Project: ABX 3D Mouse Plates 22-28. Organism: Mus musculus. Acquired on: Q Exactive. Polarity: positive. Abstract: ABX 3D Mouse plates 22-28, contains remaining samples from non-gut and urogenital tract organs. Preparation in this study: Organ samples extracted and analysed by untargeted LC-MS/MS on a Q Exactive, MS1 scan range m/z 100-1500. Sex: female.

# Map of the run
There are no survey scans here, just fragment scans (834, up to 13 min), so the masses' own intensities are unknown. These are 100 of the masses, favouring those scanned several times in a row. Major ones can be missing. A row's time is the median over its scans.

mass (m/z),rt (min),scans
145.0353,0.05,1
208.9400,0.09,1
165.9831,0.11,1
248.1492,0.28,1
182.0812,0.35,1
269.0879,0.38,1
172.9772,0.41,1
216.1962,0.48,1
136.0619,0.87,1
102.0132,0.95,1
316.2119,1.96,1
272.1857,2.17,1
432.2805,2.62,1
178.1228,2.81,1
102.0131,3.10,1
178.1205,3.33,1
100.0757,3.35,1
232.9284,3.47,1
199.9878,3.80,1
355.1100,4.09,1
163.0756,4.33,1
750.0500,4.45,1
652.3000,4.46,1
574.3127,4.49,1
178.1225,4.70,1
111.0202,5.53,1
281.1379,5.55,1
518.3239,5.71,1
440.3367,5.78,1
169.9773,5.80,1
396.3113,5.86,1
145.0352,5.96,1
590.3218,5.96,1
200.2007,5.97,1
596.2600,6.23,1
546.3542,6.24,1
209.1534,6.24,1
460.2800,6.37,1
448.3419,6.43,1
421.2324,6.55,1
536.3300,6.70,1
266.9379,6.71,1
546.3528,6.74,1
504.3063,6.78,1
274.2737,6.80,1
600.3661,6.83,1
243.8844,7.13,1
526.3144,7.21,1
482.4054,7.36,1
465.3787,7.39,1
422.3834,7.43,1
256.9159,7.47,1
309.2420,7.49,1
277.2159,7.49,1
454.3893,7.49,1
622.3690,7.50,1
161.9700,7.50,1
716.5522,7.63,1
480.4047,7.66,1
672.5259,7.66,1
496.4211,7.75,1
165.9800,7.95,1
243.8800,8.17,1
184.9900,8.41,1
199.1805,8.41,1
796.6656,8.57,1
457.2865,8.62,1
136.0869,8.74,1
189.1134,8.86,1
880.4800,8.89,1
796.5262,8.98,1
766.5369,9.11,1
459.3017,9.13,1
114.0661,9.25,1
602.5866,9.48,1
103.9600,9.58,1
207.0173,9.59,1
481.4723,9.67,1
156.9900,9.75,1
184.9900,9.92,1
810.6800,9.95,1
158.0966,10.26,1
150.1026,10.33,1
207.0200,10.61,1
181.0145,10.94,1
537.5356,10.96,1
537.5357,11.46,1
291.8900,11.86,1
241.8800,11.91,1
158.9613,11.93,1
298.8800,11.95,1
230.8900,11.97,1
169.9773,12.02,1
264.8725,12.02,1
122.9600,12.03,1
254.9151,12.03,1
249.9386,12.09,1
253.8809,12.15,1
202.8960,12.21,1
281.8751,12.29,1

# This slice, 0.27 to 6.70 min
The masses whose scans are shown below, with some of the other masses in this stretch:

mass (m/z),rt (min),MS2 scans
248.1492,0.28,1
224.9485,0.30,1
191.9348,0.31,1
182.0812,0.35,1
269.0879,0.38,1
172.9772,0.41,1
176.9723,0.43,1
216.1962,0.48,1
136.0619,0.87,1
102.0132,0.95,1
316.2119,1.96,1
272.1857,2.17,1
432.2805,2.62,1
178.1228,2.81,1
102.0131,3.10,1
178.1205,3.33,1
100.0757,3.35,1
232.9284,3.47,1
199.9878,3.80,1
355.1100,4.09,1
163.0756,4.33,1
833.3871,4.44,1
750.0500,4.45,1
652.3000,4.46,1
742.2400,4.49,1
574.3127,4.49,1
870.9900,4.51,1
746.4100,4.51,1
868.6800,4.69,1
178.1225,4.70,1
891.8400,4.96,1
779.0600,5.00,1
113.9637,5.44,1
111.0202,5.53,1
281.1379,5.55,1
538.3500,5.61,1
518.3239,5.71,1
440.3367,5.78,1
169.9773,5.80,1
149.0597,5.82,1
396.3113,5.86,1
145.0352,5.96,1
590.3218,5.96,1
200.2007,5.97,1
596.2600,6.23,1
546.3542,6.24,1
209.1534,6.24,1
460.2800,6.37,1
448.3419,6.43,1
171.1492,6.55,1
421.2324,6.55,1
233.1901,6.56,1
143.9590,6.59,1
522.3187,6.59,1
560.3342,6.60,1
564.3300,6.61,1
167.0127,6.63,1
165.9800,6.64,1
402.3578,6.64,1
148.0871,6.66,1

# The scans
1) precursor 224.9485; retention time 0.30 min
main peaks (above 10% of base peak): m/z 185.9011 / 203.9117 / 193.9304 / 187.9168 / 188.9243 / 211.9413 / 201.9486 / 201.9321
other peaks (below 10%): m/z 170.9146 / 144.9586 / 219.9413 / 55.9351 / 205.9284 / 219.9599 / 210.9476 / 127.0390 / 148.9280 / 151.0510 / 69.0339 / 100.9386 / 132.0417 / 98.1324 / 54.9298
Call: Reads as inorganic or metal-containing ion. (p = 0.80)

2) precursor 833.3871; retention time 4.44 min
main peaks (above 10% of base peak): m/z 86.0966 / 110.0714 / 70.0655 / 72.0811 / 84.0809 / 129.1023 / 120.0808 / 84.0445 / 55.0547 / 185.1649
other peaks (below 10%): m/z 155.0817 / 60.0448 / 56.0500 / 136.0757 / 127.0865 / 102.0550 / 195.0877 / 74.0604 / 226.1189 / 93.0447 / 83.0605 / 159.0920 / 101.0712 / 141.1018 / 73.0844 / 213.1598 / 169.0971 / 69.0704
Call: By mass alone: 110.0714 C5H8N3+, 86.0966 C5H12N+, 84.0809 C5H10N+, 72.0811 C4H10N+, 70.0655 C4H8N+. No confident formula. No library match.

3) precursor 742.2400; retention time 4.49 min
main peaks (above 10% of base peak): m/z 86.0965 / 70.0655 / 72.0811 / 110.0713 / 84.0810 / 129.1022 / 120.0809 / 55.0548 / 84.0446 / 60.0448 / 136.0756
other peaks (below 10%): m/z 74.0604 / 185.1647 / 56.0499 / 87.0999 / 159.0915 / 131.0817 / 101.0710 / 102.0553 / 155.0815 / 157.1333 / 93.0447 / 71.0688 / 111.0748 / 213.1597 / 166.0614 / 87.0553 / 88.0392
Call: By mass alone: 110.0713 C5H8N3+, 86.0965 C5H12N+, 84.0810 C5H10N+, 72.0811 C4H10N+, 70.0655 C4H8N+. No confident formula. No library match.

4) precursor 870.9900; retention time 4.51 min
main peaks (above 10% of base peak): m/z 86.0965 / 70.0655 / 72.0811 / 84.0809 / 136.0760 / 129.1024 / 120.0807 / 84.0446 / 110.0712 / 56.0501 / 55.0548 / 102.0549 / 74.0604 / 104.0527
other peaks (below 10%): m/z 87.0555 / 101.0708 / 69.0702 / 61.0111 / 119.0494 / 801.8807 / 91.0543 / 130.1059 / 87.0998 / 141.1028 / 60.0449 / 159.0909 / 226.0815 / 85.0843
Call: By mass alone: 136.0760 C8H10NO+, 86.0965 C5H12N+, 84.0809 C5H10N+, 72.0811 C4H10N+, 70.0655 C4H8N+. No confident formula. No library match.

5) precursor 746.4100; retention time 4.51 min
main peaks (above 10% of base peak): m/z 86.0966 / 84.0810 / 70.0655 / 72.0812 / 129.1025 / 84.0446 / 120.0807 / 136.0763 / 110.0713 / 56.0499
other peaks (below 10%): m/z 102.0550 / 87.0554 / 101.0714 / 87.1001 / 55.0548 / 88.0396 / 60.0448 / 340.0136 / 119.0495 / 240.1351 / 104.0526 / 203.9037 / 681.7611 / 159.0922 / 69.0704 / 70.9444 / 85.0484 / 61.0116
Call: By mass alone: 129.1025 C6H13N2O+, 86.0966 C5H12N+, 84.0810 C5H10N+, 72.0812 C4H10N+, 70.0655 C4H8N+. No confident formula. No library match.

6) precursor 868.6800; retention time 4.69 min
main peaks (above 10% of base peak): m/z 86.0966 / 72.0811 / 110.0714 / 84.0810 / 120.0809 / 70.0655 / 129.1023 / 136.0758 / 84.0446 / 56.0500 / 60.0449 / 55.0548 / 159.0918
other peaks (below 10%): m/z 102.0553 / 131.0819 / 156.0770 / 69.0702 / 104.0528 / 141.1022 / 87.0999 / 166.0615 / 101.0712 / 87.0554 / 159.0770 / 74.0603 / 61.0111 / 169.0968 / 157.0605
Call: By mass alone: 120.0809 C8H10N+, 110.0714 C5H8N3+, 86.0966 C5H12N+, 84.0810 C5H10N+, 72.0811 C4H10N+. No confident formula. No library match.

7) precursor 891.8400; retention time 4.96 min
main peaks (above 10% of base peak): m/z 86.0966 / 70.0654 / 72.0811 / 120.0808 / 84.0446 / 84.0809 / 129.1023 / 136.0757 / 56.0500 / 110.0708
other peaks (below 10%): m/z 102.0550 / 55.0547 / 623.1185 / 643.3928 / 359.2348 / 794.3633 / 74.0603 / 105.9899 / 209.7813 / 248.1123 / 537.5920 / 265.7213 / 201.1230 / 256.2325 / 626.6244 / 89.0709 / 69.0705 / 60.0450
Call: By mass alone: 120.0808 C8H10N+, 86.0966 C5H12N+, 84.0446 C4H6NO+, 72.0811 C4H10N+, 70.0654 C4H8N+. No confident formula. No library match.

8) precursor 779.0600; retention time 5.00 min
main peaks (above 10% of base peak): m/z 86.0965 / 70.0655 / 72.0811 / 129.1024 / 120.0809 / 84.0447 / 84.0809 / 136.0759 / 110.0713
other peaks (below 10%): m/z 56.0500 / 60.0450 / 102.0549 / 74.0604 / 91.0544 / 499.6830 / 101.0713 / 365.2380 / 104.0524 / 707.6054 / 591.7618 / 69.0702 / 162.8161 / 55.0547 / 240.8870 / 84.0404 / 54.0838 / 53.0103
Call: By mass alone: 129.1024 C6H13N2O+, 120.0809 C8H10N+, 86.0965 C5H12N+, 72.0811 C4H10N+, 70.0655 C4H8N+. No confident formula. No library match.

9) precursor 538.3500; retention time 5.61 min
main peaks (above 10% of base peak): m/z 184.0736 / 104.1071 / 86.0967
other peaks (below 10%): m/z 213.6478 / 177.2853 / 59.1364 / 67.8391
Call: [M+H]+ of LPC 18:1;O, C26H52NO8P. (p = 0.91)

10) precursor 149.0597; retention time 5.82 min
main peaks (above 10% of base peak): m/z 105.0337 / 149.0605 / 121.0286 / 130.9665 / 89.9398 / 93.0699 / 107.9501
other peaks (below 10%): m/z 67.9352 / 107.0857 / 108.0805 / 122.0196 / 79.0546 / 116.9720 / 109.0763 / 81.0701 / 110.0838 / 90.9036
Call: Mass differences fit C2H4 to 121.0286. Ion C9H9O2+, likely [M+H]+ of C9H8O2; structure open. (p = 0.84)

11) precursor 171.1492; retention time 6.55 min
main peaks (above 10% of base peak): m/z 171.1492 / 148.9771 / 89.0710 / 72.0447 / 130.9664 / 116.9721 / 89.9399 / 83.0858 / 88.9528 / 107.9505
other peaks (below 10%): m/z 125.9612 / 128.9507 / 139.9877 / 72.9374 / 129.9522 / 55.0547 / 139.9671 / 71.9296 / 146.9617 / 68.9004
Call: Ion formula probably C9H19N2O+.

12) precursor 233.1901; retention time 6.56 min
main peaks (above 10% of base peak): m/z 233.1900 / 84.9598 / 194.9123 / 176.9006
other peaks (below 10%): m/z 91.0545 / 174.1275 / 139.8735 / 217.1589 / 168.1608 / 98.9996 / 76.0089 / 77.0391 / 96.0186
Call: Ion formula C16H25O+; adduct and structure open. This scan alone may not settle the call.

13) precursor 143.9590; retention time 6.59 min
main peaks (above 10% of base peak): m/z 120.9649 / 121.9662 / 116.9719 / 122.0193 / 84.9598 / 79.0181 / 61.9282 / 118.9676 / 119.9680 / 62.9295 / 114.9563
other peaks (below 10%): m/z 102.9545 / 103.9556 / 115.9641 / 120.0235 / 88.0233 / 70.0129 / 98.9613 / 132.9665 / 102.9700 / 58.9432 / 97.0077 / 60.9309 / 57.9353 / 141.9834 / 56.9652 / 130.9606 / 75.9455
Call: Reads as inorganic or metal-containing ion. (p = 0.80)

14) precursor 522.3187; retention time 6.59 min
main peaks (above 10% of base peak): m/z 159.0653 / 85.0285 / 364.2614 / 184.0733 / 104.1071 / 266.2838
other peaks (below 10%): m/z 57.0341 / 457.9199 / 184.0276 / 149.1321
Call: A weak lead: PE O-20:2;O, C25H48NO8P, [M+H]+. (p = 0.91)

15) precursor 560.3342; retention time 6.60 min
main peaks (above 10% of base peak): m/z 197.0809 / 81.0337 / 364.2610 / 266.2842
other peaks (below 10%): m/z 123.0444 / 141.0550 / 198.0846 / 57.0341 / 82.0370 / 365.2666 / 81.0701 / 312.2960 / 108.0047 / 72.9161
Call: Ion formula probably C28H51NO8P+. This ion alone may not settle the call. (p = 0.56)

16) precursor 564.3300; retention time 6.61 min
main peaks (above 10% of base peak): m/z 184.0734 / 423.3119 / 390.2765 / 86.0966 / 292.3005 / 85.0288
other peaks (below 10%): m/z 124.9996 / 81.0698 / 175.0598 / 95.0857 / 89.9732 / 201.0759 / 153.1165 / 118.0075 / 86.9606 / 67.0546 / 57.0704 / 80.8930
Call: Mass differences fit C2H8NO4P to 423.3119. Ion formula probably C27H51NO9P+. (p = 0.76) Likely class: Glycerophospholipids.

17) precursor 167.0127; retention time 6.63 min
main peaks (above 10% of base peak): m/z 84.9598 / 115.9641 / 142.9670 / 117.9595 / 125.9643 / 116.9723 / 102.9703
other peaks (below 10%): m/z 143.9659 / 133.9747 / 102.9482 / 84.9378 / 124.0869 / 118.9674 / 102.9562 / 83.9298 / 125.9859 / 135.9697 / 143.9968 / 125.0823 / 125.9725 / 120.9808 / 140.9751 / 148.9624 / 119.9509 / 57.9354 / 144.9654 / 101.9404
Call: Reads as inorganic or metal-containing ion. (p = 0.80)

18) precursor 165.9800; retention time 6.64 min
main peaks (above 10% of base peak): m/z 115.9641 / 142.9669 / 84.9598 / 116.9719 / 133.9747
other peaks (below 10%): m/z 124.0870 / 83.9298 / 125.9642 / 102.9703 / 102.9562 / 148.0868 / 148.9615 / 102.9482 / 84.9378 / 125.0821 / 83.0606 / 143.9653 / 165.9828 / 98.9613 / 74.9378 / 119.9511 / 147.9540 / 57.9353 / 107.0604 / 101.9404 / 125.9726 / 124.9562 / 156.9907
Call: Reads as inorganic or metal-containing ion. (p = 0.80)

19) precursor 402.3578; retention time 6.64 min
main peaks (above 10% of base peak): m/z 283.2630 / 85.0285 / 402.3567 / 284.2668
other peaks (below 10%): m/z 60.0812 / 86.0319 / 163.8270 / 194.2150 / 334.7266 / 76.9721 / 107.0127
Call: Ion formula probably C23H48NO4+. (p = 0.63)

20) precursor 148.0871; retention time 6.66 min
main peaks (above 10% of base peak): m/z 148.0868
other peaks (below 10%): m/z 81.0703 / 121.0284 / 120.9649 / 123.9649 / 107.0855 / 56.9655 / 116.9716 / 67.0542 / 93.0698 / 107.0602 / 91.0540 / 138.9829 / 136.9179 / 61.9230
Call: Ion formula probably C8H10N3+.

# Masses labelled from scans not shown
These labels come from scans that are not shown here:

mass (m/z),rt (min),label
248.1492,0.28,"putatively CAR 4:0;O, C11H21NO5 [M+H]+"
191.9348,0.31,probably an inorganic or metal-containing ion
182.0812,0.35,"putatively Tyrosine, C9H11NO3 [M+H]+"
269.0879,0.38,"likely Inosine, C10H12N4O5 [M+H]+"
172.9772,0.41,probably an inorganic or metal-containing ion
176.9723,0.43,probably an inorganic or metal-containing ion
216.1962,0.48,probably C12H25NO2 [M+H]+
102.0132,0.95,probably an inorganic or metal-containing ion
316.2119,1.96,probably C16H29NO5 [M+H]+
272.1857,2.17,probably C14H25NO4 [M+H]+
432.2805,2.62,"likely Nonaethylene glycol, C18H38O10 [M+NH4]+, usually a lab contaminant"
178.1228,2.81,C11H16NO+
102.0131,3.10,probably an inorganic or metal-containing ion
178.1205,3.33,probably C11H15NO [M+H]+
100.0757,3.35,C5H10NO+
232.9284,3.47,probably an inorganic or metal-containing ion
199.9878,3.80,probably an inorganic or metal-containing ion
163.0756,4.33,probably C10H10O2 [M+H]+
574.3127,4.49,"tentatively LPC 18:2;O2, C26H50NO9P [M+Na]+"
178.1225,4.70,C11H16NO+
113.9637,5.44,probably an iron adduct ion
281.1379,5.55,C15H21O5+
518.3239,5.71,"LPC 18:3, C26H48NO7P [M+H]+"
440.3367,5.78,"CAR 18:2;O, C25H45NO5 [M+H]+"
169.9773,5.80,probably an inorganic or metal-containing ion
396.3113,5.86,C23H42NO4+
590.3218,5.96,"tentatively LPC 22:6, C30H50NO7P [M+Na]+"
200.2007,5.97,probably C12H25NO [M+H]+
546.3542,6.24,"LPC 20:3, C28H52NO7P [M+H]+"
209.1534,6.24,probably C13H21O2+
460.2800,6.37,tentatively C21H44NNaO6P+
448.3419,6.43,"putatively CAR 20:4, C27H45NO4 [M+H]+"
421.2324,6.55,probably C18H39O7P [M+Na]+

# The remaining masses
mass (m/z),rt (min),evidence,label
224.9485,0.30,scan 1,probably an inorganic or metal-containing ion
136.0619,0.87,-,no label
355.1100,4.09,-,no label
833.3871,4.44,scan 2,no label
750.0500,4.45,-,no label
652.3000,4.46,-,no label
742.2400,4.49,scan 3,no label
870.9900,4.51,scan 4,no label
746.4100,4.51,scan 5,no label
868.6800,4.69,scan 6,no label
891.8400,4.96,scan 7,no label
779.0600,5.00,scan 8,no label
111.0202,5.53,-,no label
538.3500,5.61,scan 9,"LPC 18:1;O, C26H52NO8P [M+H]+"
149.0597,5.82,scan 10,probably C9H8O2 [M+H]+
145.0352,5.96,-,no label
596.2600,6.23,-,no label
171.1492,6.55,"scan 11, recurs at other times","tentatively C9H19N2O+ (perhaps background, or a peak's tail)"
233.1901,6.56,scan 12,probably C16H25O+
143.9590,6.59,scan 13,probably an inorganic or metal-containing ion
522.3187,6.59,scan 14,"tentatively PE O-20:2;O, C25H48NO8P [M+H]+"
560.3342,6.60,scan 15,tentatively C28H51NO8P+
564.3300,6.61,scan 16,tentatively C27H51NO9P+
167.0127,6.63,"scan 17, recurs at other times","probably an inorganic or metal-containing ion (perhaps background, or a peak's tail)"
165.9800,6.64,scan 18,probably an inorganic or metal-containing ion
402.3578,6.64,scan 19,tentatively C23H48NO4+
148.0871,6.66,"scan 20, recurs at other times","tentatively C8H10N3+ (perhaps background, or a peak's tail)"